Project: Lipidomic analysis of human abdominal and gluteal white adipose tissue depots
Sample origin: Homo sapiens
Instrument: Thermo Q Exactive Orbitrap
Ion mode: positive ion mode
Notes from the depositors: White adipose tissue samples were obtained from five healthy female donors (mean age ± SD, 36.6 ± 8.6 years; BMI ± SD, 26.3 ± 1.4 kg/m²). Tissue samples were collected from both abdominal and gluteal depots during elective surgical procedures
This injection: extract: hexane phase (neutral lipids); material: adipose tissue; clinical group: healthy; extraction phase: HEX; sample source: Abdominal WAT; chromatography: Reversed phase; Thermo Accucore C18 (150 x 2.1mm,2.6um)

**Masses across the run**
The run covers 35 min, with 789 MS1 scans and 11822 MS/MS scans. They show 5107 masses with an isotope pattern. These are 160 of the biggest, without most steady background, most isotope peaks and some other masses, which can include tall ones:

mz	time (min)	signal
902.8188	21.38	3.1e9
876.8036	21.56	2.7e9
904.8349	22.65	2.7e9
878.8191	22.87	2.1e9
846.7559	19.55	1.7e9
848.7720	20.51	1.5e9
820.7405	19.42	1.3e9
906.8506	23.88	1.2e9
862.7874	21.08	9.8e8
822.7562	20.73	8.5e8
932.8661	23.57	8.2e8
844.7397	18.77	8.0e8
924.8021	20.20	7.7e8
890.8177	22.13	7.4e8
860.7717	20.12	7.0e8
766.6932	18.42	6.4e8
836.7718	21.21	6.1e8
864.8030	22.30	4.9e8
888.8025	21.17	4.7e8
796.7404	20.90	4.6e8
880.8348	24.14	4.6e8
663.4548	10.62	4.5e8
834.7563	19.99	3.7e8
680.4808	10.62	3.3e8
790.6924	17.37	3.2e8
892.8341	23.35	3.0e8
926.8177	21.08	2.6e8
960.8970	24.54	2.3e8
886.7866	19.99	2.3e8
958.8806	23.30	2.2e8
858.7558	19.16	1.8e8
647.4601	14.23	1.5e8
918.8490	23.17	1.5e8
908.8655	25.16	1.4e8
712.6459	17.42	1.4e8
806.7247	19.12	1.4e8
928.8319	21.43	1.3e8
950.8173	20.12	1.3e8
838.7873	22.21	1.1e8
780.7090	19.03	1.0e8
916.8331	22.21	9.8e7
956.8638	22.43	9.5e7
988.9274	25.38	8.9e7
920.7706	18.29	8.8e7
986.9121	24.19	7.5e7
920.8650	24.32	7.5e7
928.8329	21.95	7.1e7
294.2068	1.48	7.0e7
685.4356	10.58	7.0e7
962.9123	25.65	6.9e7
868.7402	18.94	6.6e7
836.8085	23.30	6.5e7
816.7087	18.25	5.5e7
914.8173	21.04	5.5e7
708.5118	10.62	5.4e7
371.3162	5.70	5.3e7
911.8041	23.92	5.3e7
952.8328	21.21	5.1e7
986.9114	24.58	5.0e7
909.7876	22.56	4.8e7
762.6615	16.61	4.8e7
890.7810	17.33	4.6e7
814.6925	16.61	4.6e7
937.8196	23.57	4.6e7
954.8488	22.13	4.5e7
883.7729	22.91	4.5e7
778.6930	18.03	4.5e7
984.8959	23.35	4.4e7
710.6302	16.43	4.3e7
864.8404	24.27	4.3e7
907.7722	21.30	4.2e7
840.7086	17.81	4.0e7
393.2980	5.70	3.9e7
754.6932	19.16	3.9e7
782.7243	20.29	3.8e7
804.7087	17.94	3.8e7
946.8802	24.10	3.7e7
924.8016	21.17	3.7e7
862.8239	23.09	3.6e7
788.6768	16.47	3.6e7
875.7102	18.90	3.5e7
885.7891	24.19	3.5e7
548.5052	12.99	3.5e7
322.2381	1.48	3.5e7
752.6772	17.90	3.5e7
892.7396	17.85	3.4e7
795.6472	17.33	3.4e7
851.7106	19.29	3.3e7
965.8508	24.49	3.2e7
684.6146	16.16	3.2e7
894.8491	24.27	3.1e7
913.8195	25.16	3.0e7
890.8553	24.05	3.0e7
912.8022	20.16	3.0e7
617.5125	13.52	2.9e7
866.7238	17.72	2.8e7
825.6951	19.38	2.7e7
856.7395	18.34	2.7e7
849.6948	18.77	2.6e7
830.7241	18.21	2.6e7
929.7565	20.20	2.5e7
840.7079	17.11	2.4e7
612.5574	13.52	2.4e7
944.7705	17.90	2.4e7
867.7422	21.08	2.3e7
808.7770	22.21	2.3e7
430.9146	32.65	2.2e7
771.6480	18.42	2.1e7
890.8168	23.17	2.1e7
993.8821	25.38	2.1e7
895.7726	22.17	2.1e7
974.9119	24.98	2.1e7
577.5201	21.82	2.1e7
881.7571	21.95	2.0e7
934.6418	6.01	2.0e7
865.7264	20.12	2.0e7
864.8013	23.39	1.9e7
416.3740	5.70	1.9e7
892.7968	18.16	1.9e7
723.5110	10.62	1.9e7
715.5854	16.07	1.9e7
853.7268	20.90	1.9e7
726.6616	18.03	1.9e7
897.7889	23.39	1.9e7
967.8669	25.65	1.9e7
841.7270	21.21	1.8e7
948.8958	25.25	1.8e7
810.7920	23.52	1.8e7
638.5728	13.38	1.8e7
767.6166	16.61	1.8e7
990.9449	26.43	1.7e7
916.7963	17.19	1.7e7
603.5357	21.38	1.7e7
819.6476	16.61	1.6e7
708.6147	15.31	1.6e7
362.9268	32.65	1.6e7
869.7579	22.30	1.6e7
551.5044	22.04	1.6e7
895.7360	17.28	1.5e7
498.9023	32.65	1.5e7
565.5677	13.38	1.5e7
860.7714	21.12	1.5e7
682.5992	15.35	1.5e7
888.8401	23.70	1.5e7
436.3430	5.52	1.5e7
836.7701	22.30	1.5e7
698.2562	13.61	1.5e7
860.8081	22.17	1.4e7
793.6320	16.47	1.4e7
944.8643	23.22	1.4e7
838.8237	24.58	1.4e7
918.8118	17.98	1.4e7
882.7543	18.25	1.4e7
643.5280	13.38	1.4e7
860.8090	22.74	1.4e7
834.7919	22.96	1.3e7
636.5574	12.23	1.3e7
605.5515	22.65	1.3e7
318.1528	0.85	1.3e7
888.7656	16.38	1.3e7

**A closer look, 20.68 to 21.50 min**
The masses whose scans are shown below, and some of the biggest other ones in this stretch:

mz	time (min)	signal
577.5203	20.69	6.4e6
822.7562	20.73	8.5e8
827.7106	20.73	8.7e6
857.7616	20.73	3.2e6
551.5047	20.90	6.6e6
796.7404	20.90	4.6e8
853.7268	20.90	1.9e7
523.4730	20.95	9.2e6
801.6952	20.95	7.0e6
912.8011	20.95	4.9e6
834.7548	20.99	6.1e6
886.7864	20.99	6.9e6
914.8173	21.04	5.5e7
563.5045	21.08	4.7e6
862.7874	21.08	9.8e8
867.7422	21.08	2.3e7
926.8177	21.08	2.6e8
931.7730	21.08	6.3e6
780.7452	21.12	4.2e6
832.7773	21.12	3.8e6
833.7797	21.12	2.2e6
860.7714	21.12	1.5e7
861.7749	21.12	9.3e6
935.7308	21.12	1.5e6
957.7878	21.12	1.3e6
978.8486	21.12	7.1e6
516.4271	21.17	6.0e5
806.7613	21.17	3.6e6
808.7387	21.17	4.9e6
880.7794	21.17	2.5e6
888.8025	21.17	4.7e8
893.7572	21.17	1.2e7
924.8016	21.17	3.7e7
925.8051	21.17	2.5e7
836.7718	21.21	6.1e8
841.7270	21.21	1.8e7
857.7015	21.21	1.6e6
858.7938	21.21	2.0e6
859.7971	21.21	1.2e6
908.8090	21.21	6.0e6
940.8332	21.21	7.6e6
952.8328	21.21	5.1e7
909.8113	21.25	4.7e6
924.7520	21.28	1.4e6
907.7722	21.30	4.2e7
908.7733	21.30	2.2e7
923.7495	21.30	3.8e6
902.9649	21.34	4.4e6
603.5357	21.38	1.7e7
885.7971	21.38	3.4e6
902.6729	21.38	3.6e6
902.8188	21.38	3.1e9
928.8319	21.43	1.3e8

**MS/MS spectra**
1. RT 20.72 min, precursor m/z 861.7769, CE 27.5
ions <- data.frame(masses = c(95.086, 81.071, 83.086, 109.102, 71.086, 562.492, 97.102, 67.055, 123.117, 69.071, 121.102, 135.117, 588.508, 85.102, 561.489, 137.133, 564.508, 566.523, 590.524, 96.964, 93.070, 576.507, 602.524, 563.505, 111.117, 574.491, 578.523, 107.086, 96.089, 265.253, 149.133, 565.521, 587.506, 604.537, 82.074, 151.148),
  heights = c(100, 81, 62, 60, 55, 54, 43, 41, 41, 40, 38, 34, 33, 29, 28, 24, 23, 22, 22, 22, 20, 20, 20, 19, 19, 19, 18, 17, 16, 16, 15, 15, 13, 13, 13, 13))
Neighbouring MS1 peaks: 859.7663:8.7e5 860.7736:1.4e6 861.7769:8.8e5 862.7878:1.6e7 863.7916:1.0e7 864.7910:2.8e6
Tentative composition C54H102NO6+.

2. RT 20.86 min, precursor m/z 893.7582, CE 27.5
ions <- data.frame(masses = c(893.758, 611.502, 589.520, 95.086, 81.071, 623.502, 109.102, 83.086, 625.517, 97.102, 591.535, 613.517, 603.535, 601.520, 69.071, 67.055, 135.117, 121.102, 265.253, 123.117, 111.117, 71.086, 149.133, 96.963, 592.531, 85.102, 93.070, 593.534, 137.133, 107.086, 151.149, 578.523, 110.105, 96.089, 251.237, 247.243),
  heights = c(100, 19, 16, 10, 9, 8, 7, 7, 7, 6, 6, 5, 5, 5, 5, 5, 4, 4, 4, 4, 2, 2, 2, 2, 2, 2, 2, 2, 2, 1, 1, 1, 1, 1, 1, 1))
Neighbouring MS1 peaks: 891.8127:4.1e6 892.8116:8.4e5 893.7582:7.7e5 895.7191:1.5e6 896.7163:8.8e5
Ion C56H102NaO6+, likely [M+Na]+ of C56H102O6; structure open. Confidence 0.80. Likely class: Glycerolipids.
Assigned peaks:
  m/z 893.758 C56H102NaO6+ (precursor)
  m/z 625.517 C39H70NaO4+
  m/z 623.502 C39H68NaO4+
  m/z 611.502 C38H68NaO4+
  m/z 603.535 C37H72NaO4+
  m/z 593.534 C41H69O2+
  m/z 591.535 C36H72NaO4+
  m/z 265.253 C18H33O+
  m/z 251.237 C17H31O+
  m/z 247.243 C18H31+
  m/z 151.149 C11H19+
  m/z 111.117 C8H15+
  m/z 109.102 C8H13+
  m/z 107.086 C8H11+
  m/z 97.102 C7H13+
  m/z 95.086 C7H11+
  m/z 93.070 C7H9+
  m/z 85.102 C6H13+
  m/z 83.086 C6H11+
  m/z 81.071 C6H9+
  m/z 71.086 C5H11+
  m/z 69.071 C5H9+
  m/z 67.055 C5H7+

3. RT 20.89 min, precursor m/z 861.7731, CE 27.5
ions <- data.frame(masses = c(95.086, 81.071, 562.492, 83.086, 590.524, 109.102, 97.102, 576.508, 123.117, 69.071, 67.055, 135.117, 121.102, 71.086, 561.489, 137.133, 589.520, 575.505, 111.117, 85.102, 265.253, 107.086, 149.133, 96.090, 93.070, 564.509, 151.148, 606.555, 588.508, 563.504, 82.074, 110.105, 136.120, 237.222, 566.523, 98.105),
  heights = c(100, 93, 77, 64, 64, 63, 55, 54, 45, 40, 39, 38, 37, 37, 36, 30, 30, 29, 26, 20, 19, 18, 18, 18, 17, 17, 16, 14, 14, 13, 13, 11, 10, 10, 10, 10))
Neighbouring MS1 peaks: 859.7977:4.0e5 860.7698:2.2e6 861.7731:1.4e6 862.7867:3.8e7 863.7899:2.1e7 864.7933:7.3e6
Tentative composition C54H102NO6+.

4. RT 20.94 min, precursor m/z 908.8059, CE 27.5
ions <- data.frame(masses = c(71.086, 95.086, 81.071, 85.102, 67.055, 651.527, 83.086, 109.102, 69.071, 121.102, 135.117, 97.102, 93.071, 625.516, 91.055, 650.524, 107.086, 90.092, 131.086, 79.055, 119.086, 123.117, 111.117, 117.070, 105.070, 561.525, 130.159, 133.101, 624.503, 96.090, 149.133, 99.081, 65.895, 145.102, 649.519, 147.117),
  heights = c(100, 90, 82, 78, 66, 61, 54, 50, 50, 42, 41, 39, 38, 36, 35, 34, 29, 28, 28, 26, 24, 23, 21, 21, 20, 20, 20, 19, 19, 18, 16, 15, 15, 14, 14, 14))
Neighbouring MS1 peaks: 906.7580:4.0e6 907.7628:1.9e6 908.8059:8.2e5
The ion is C59H106NO5+. Confidence 0.96. Likely class: Glycerolipids. This scan alone may not settle the call.
Assigned peaks:
  m/z 651.527 C42H69NO4+•
  m/z 624.503 C40H66NO4+
  m/z 561.525 C37H69O3+
  m/z 147.117 C11H15+
  m/z 145.102 C11H13+
  m/z 133.101 C10H13+
  m/z 131.086 C10H11+
  m/z 119.086 C9H11+
  m/z 117.070 C9H9+
  m/z 111.117 C8H15+
  m/z 109.102 C8H13+
  m/z 107.086 C8H11+
  m/z 105.070 C8H9+
  m/z 99.081 C6H11O+
  m/z 97.102 C7H13+
  m/z 95.086 C7H11+
  m/z 93.071 C7H9+
  m/z 91.055 C7H7+
  m/z 85.102 C6H13+
  m/z 83.086 C6H11+
  m/z 81.071 C6H9+
  m/z 79.055 C6H7+
  m/z 71.086 C5H11+
  m/z 69.071 C5H9+
  m/z 67.055 C5H7+

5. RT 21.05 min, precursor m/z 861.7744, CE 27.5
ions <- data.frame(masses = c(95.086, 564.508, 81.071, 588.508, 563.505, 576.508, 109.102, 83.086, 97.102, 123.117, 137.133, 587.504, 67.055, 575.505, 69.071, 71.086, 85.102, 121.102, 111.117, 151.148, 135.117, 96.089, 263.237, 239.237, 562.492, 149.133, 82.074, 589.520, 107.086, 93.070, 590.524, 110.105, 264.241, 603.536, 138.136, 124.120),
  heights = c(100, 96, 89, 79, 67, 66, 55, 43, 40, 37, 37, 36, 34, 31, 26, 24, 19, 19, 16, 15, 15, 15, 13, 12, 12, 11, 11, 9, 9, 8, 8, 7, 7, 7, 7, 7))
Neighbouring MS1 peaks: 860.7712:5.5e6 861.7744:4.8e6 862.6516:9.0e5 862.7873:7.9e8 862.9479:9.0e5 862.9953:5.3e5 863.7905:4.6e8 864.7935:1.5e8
Tentative composition C54H102NO6+.

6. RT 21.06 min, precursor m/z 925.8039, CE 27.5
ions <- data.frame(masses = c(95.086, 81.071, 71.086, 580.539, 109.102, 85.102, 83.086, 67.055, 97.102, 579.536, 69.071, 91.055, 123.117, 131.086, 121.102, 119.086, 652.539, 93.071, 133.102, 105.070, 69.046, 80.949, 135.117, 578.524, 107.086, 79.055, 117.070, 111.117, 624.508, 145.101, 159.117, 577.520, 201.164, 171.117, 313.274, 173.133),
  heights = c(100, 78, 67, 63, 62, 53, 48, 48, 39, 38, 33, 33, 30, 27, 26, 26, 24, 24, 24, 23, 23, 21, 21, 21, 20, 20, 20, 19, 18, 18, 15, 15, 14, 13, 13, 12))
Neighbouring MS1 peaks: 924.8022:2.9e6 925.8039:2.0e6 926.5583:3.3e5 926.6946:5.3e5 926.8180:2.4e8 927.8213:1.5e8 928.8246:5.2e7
Tentative composition C59H106NO6+.

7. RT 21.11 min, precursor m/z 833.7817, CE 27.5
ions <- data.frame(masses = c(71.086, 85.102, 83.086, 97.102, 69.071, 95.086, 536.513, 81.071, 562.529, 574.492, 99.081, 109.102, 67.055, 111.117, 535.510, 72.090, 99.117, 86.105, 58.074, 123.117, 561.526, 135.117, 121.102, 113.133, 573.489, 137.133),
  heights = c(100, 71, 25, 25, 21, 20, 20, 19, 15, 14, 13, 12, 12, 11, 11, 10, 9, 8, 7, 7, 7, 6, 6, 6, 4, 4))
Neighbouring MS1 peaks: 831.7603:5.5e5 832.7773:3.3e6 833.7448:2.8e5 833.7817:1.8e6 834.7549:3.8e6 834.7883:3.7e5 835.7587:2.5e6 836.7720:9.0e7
Tentative composition C53H102NO5+.

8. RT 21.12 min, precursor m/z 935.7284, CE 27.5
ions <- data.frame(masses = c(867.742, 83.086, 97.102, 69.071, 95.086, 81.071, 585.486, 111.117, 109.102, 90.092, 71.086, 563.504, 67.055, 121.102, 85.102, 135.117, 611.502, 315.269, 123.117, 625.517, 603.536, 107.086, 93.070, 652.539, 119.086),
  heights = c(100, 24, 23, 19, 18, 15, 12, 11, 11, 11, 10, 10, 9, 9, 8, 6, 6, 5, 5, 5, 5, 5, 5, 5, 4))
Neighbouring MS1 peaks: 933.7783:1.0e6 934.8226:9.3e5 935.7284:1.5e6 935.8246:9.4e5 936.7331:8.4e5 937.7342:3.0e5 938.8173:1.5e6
Fragments with one fitting formula: 111.117 C8H15+, 109.102 C8H13+, 97.102 C7H13+, 95.086 C7H11+, 90.092 C4H12NO+, 85.102 C6H13+, 83.086 C6H11+, 81.071 C6H9+, 71.086 C5H11+, 69.071 C5H9+, 67.055 C5H7+.

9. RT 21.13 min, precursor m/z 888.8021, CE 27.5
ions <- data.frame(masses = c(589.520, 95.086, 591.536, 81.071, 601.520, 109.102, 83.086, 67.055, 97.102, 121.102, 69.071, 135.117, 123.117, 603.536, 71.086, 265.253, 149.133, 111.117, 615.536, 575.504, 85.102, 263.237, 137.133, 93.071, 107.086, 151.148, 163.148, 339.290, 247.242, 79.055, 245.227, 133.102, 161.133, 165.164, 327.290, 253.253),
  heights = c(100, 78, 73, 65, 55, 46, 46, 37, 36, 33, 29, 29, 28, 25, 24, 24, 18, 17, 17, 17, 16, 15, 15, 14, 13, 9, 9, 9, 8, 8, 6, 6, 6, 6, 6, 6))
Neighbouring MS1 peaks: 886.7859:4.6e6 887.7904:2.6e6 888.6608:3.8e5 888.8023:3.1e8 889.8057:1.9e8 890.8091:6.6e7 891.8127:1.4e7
This mass peaks at the same time as that of scan 2, and together they fit one molecule, C56H102O6, as [M+Na]+ there and [M+NH4]+ here. Level 3: TG 53:3 | C56H102O6 | [M+NH4]+.
Assigned peaks:
  m/z 615.536 C40H71O4+
  m/z 603.536 C39H71O4+
  m/z 601.520 C39H69O4+
  m/z 591.536 C38H71O4+
  m/z 589.520 C38H69O4+
  m/z 575.504 C37H67O4+
  m/z 265.253 C18H33O+
  m/z 263.237 C18H31O+
  m/z 253.253 C17H33O+
  m/z 247.242 C18H31+
  m/z 245.227 C18H29+
  m/z 165.164 C12H21+
  m/z 163.148 C12H19+
  m/z 161.133 C12H17+
  m/z 151.148 C11H19+
  m/z 133.102 C10H13+
  m/z 111.117 C8H15+
  m/z 109.102 C8H13+
  m/z 107.086 C8H11+
  m/z 97.102 C7H13+
  m/z 95.086 C7H11+
  m/z 93.071 C7H9+
  m/z 85.102 C6H13+
  m/z 83.086 C6H11+
  m/z 81.071 C6H9+
  m/z 79.055 C6H7+
  m/z 71.086 C5H11+
  m/z 69.071 C5H9+
  m/z 67.055 C5H7+

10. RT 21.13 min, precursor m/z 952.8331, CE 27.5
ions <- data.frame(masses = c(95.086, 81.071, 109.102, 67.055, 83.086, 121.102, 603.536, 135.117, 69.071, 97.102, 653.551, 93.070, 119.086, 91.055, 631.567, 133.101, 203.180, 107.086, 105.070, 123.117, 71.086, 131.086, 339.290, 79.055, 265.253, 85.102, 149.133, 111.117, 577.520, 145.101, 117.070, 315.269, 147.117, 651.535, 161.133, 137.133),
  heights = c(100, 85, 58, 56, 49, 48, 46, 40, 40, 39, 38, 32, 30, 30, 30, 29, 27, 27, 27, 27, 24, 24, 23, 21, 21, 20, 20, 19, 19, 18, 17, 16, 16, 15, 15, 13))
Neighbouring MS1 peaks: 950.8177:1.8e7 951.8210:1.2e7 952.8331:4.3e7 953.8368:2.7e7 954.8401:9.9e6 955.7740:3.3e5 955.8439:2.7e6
Lipid: TG 58:6 (C61H106O6, [M+NH4]+).
Assigned peaks:
  m/z 631.567 C41H75O4+
  m/z 603.536 C39H71O4+
  m/z 577.520 C37H69O4+
  m/z 265.253 C18H33O+
  m/z 203.180 C15H23+
  m/z 161.133 C12H17+
  m/z 147.117 C11H15+
  m/z 145.101 C11H13+
  m/z 133.101 C10H13+
  m/z 131.086 C10H11+
  m/z 119.086 C9H11+
  m/z 117.070 C9H9+
  m/z 111.117 C8H15+
  m/z 109.102 C8H13+
  m/z 107.086 C8H11+
  m/z 105.070 C8H9+
  m/z 97.102 C7H13+
  m/z 95.086 C7H11+
  m/z 93.070 C7H9+
  m/z 91.055 C7H7+
  m/z 85.102 C6H13+
  m/z 83.086 C6H11+
  m/z 81.071 C6H9+
  m/z 79.055 C6H7+
  m/z 71.086 C5H11+
  m/z 69.071 C5H9+
  m/z 67.055 C5H7+

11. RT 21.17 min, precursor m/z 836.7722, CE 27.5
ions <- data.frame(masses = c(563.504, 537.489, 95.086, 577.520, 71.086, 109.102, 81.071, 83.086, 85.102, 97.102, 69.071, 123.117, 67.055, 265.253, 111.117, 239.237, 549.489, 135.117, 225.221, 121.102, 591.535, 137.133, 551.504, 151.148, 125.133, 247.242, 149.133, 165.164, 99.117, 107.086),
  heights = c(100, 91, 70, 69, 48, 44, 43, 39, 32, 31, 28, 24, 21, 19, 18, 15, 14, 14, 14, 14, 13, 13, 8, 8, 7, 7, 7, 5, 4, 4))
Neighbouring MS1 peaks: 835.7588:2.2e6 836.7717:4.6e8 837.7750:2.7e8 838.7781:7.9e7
triacylglycerol; TG 49:1; C52H98O6; [M+NH4]+.
Assigned peaks:
  m/z 591.535 C38H71O4+
  m/z 577.520 C37H69O4+
  m/z 563.504 C36H67O4+
  m/z 551.504 C35H67O4+
  m/z 549.489 C35H65O4+
  m/z 537.489 C34H65O4+
  m/z 247.242 C18H31+
  m/z 239.237 C16H31O+
  m/z 225.221 C15H29O+
  m/z 165.164 C12H21+
  m/z 151.148 C11H19+
  m/z 125.133 C9H17+
  m/z 111.117 C8H15+
  m/z 109.102 C8H13+
  m/z 107.086 C8H11+
  m/z 99.117 C7H15+
  m/z 97.102 C7H13+
  m/z 95.086 C7H11+
  m/z 85.102 C6H13+
  m/z 83.086 C6H11+
  m/z 81.071 C6H9+
  m/z 71.086 C5H11+
  m/z 69.071 C5H9+
  m/z 67.055 C5H7+

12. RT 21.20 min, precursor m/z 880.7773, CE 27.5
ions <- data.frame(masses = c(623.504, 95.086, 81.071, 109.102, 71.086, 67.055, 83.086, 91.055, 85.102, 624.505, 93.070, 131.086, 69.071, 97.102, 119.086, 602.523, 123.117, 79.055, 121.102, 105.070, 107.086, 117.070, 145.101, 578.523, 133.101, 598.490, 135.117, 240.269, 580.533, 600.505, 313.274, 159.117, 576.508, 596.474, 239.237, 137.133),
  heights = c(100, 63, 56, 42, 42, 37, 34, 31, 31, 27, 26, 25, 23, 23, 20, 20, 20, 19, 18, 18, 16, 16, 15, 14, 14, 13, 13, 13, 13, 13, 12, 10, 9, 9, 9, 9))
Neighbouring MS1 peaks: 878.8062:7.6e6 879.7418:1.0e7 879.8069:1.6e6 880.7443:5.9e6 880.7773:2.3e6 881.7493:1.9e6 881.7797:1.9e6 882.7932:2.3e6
Tentative composition C57H102NO5+. This ion alone may not settle the call. Confidence 0.58. The spectrum may be mixed.
Assigned peaks:
  m/z 623.504 C41H67O4+
  m/z 580.533 C36H70NO4+
  m/z 313.274 C19H37O3+
  m/z 240.269 C16H34N+
  m/z 239.237 C16H31O+
  m/z 159.117 C12H15+
  m/z 145.101 C11H13+
  m/z 133.101 C10H13+
  m/z 131.086 C10H11+
  m/z 119.086 C9H11+
  m/z 117.070 C9H9+
  m/z 109.102 C8H13+
  m/z 107.086 C8H11+
  m/z 105.070 C8H9+
  m/z 97.102 C7H13+
  m/z 95.086 C7H11+
  m/z 93.070 C7H9+
  m/z 91.055 C7H7+
  m/z 85.102 C6H13+
  m/z 83.086 C6H11+
  m/z 81.071 C6H9+
  m/z 79.055 C6H7+
  m/z 71.086 C5H11+
  m/z 69.071 C5H9+
  m/z 67.055 C5H7+

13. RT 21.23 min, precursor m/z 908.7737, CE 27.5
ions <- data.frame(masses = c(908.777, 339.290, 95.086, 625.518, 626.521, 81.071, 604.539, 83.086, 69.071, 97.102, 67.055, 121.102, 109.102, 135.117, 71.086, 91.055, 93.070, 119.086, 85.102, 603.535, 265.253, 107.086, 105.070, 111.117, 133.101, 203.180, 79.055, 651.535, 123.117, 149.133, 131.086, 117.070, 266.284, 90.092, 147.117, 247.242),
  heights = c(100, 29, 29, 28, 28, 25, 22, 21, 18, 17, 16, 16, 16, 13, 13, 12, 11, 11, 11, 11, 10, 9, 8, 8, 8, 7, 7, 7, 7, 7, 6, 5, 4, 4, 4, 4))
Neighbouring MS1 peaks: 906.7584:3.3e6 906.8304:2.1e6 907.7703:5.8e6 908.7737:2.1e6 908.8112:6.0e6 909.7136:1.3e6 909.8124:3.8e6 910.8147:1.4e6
Tentative composition C57H104NaO6+. The spectrum may be mixed.

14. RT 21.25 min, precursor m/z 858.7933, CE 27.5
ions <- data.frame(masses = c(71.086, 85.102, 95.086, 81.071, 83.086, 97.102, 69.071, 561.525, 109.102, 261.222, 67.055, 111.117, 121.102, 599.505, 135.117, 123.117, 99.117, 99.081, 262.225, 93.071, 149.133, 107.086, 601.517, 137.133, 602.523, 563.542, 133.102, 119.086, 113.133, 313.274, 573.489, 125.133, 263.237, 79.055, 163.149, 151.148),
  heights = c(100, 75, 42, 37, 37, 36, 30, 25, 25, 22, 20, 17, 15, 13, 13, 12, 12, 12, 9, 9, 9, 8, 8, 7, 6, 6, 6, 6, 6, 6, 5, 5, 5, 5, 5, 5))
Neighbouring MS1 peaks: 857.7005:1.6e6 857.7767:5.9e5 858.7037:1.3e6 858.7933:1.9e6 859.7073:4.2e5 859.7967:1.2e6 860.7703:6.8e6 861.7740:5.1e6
Tentative composition C55H104NO5+. Confidence 0.69.
Assigned peaks:
  m/z 573.489 C37H65O4+
  m/z 563.542 C37H71O3+
  m/z 561.525 C37H69O3+
  m/z 313.274 C19H37O3+
  m/z 263.237 C18H31O+
  m/z 261.222 C18H29O+
  m/z 163.149 C12H19+
  m/z 151.148 C11H19+
  m/z 133.102 C10H13+
  m/z 125.133 C9H17+
  m/z 119.086 C9H11+
  m/z 113.133 C8H17+
  m/z 111.117 C8H15+
  m/z 109.102 C8H13+
  m/z 107.086 C8H11+
  m/z 99.117 C7H15+
  m/z 99.081 C6H11O+
  m/z 97.102 C7H13+
  m/z 95.086 C7H11+
  m/z 93.071 C7H9+
  m/z 85.102 C6H13+
  m/z 83.086 C6H11+
  m/z 81.071 C6H9+
  m/z 79.055 C6H7+
  m/z 71.086 C5H11+
  m/z 69.071 C5H9+
  m/z 67.055 C5H7+

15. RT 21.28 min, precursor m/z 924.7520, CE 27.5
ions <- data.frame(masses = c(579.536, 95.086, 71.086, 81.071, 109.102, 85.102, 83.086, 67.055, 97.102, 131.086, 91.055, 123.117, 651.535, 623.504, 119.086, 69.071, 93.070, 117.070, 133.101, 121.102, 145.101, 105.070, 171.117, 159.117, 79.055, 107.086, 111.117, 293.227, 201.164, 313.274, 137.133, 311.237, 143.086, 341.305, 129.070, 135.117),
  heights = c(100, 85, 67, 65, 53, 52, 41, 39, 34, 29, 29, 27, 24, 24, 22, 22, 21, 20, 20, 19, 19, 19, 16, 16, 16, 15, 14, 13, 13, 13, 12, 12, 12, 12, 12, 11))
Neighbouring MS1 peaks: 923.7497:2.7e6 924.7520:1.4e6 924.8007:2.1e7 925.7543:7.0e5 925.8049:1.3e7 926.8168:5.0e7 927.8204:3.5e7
Fragments with one fitting formula: 171.117 C13H15+, 159.117 C12H15+, 145.101 C11H13+, 143.086 C11H11+, 133.101 C10H13+, 131.086 C10H11+, 129.070 C10H9+, 119.086 C9H11+, 117.070 C9H9+, 111.117 C8H15+, 109.102 C8H13+, 107.086 C8H11+, 105.070 C8H9+, 97.102 C7H13+, 95.086 C7H11+, 93.070 C7H9+, 91.055 C7H7+, 85.102 C6H13+, 83.086 C6H11+, 81.071 C6H9+, 79.055 C6H7+, 71.086 C5H11+, 69.071 C5H9+, 67.055 C5H7+. Commonly read as 91.055 (benzyl or tropylium), though other structures fit. The spectrum may be mixed.

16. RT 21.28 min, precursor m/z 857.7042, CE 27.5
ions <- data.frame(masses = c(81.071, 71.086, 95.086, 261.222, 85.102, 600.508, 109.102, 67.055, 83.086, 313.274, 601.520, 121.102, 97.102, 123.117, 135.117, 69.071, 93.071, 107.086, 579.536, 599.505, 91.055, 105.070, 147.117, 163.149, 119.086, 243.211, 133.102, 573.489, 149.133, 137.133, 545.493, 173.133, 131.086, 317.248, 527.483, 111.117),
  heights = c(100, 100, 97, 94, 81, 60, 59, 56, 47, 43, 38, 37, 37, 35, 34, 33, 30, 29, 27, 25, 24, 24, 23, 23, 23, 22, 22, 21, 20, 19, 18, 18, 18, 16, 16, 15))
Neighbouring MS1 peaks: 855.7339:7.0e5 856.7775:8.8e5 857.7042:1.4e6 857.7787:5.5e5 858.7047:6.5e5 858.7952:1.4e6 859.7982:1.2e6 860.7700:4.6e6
Elutes with scan 11, and together they fit one molecule, C52H98O6, as [M+NH4]+ there and [M+K]+ here. So this ion is probably C52H98KO6+.
Assigned peaks:
  m/z 601.520 C39H69O4+
  m/z 579.536 C37H71O4+
  m/z 573.489 C37H65O4+
  m/z 545.493 C36H65O3+
  m/z 313.274 C19H37O3+
  m/z 261.222 C18H29O+
  m/z 243.211 C18H27+
  m/z 173.133 C13H17+
  m/z 163.149 C12H19+
  m/z 147.117 C11H15+
  m/z 133.102 C10H13+
  m/z 131.086 C10H11+
  m/z 119.086 C9H11+
  m/z 111.117 C8H15+
  m/z 109.102 C8H13+
  m/z 107.086 C8H11+
  m/z 105.070 C8H9+
  m/z 97.102 C7H13+
  m/z 95.086 C7H11+
  m/z 93.071 C7H9+
  m/z 91.055 C7H7+
  m/z 85.102 C6H13+
  m/z 83.086 C6H11+
  m/z 81.071 C6H9+
  m/z 71.086 C5H11+
  m/z 69.071 C5H9+
  m/z 67.055 C5H7+

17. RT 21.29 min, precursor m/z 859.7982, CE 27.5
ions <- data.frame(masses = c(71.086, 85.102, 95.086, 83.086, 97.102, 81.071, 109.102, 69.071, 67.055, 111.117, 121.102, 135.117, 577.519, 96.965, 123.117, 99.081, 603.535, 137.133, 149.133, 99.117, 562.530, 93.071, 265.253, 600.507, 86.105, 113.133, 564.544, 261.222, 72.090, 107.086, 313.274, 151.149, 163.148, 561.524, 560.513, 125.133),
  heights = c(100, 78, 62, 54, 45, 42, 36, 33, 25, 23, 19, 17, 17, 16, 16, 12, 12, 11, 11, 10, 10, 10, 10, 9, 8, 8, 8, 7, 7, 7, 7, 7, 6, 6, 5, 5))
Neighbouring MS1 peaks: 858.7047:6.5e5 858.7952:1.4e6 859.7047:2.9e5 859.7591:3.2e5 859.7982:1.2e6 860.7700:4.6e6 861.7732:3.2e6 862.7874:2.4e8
Fragments with one fitting formula: 163.148 C12H19+, 151.149 C11H19+, 125.133 C9H17+, 113.133 C8H17+, 111.117 C8H15+, 109.102 C8H13+, 107.086 C8H11+, 99.117 C7H15+, 99.081 C6H11O+, 97.102 C7H13+, 95.086 C7H11+, 93.071 C7H9+, 85.102 C6H13+, 83.086 C6H11+, 81.071 C6H9+, 71.086 C5H11+, 69.071 C5H9+, 67.055 C5H7+.

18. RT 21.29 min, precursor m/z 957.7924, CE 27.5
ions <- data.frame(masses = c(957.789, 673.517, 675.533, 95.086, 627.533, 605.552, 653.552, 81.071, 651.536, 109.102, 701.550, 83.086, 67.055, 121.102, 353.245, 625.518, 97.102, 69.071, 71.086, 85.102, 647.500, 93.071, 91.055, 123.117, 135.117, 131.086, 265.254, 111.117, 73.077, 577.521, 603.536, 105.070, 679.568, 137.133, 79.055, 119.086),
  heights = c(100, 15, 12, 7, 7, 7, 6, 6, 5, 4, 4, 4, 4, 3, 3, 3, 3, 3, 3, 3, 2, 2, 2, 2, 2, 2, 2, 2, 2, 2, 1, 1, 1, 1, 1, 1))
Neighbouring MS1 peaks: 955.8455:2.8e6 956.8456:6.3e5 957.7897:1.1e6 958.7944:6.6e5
Elutes with scan 10, and together they fit one molecule, C61H106O6, as [M+NH4]+ there and [M+Na]+ here. That would make the ion C61H106NaO6+.
Assigned peaks:
  m/z 957.789 C61H106NaO6+ (precursor)
  m/z 701.550 C45H74NaO4+
  m/z 627.533 C39H72NaO4+
  m/z 625.518 C39H70NaO4+
  m/z 265.254 C18H33O+
  m/z 131.086 C10H11+
  m/z 119.086 C9H11+
  m/z 111.117 C8H15+
  m/z 109.102 C8H13+
  m/z 105.070 C8H9+
  m/z 97.102 C7H13+
  m/z 95.086 C7H11+
  m/z 93.071 C7H9+
  m/z 91.055 C7H7+
  m/z 85.102 C6H13+
  m/z 83.086 C6H11+
  m/z 81.071 C6H9+
  m/z 79.055 C6H7+
  m/z 71.086 C5H11+
  m/z 69.071 C5H9+
  m/z 67.055 C5H7+

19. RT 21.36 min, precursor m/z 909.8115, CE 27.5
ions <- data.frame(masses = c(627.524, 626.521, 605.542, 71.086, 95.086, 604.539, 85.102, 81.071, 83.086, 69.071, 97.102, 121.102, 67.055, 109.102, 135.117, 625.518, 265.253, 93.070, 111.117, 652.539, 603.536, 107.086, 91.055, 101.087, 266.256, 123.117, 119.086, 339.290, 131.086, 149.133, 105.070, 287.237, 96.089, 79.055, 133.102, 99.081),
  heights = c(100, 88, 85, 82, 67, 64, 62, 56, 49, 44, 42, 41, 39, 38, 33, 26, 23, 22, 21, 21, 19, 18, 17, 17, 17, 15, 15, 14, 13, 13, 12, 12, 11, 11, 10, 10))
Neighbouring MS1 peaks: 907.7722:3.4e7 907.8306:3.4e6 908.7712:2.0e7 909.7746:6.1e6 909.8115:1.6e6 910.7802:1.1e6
Fragments with one fitting formula: 133.102 C10H13+, 131.086 C10H11+, 119.086 C9H11+, 111.117 C8H15+, 109.102 C8H13+, 107.086 C8H11+, 105.070 C8H9+, 99.081 C6H11O+, 97.102 C7H13+, 95.086 C7H11+, 93.070 C7H9+, 91.055 C7H7+, 85.102 C6H13+, 83.086 C6H11+, 81.071 C6H9+, 79.055 C6H7+, 71.086 C5H11+, 69.071 C5H9+, 67.055 C5H7+. Commonly read as 91.055 (benzyl or tropylium), though other structures fit. The spectrum may be mixed.

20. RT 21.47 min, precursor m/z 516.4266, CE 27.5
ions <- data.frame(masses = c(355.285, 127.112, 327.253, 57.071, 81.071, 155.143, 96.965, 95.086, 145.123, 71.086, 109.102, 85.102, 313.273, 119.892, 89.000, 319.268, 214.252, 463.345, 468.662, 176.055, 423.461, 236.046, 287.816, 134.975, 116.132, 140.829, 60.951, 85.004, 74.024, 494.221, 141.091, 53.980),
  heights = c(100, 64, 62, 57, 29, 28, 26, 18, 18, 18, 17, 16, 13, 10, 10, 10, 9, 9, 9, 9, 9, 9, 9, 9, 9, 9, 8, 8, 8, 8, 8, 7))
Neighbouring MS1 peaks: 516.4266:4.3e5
The ion is C29H58NO6+. Confidence 1.00. Likely class: Glycerolipids.
Assigned peaks:
  m/z 327.253 C19H35O4+
  m/z 176.055 C6H10NO5+
  m/z 155.143 C10H19O+
  m/z 145.123 C8H17O2+
  m/z 141.091 C8H13O2+
  m/z 127.112 C8H15O+
  m/z 109.102 C8H13+
  m/z 95.086 C7H11+
  m/z 85.102 C6H13+
  m/z 81.071 C6H9+
  m/z 71.086 C5H11+
  m/z 57.071 C4H9+

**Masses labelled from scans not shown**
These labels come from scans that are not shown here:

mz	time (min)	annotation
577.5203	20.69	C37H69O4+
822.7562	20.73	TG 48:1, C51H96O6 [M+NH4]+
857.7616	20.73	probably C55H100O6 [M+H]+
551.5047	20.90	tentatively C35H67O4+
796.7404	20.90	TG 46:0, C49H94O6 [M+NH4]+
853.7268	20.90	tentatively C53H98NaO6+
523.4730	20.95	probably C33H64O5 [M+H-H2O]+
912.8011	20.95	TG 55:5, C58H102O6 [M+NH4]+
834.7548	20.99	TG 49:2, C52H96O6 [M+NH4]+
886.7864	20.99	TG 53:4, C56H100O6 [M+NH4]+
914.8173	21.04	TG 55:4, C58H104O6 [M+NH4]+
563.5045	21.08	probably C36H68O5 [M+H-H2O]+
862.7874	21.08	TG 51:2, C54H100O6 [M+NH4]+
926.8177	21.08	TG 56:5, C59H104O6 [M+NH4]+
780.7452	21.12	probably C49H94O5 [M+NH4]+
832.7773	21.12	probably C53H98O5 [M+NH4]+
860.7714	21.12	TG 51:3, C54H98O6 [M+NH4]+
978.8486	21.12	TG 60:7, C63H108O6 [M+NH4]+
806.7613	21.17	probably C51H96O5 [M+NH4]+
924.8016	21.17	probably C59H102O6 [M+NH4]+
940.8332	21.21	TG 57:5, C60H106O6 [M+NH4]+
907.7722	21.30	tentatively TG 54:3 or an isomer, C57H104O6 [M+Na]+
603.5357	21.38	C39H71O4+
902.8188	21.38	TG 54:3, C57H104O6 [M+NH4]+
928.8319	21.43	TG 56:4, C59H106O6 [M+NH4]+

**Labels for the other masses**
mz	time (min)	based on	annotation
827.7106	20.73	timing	probably [M+Na]+ of the molecule that gives 822.7562 (TG 48:1)
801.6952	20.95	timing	probably [M+Na]+ of the molecule that gives 796.7404 (TG 46:0)
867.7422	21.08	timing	probably [M+Na]+ of the molecule that gives 862.7874 (TG 51:2)
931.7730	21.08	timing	probably [M+Na]+ of the molecule that gives 926.8177 (TG 56:5)
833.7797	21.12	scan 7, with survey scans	probably an isotope peak of 832.7773
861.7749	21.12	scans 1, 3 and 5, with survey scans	probably an isotope peak of 860.7714
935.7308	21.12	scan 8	unassigned
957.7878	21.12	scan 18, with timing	probably [M+Na]+ of the molecule that gives 952.8328 (TG 58:6)
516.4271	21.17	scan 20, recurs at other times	C29H58NO6+ (perhaps background, or a peak's tail)
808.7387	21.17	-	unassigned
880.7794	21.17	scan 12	tentatively C57H102NO5+ (the spectrum may be mixed)
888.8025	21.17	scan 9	TG 53:3, C56H102O6 [M+NH4]+
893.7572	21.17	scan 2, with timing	probably [M+Na]+ of the molecule that gives 888.8025 (TG 53:3)
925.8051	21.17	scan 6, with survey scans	probably an isotope peak of 924.8016
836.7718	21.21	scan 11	TG 49:1, C52H98O6 [M+NH4]+
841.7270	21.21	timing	probably [M+Na]+ of the molecule that gives 836.7718 (TG 49:1)
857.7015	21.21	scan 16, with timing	probably [M+K]+ of the molecule that gives 836.7718 (TG 49:1)
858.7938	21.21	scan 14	tentatively C55H104NO5+
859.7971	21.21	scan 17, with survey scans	probably an isotope peak of 858.7938
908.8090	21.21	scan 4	probably C59H106NO5+
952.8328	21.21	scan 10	TG 58:6, C61H106O6 [M+NH4]+
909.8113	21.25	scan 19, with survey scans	probably an isotope peak of 908.8090
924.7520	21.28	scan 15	unassigned
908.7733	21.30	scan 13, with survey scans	probably an isotope peak of 907.7722
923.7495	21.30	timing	probably [M+K]+ of the molecule that gives 907.7722 (tentatively TG 54:3 or an isomer)
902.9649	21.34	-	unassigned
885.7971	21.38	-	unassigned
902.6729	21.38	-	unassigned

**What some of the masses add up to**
- At 20.73 min, 2 masses probably come from one molecule, TG 48:1 (C51H96O6): 822.7562 [M+NH4]+ and 827.7106 [M+Na]+.
- At 20.90 min, 2 masses probably come from one molecule, TG 46:0 (C49H94O6): 796.7404 [M+NH4]+ and 801.6952 [M+Na]+.
- At 21.08 min, 2 masses probably come from one molecule, TG 51:2 (C54H100O6): 862.7874 [M+NH4]+ and 867.7422 [M+Na]+.
- At 21.08 min, 2 masses probably come from one molecule, TG 56:5 (C59H104O6): 926.8177 [M+NH4]+ and 931.7730 [M+Na]+.
- At 21.17 min, 2 masses probably come from one molecule, TG 53:3 (C56H102O6): 888.8025 [M+NH4]+ and 893.7572 [M+Na]+.
- At 21.21 min, 3 masses probably come from one molecule, TG 49:1 (C52H98O6): 836.7718 [M+NH4]+, 841.7270 [M+Na]+ and 857.7015 [M+K]+.
- At 21.21 min, 2 masses probably come from one molecule, TG 58:6 (C61H106O6): 952.8328 [M+NH4]+ and 957.7878 [M+Na]+.
- At 21.30 min, 2 masses probably come from one molecule, tentatively TG 54:3 or an isomer (C57H104O6): 907.7722 [M+Na]+ and 923.7495 [M+K]+.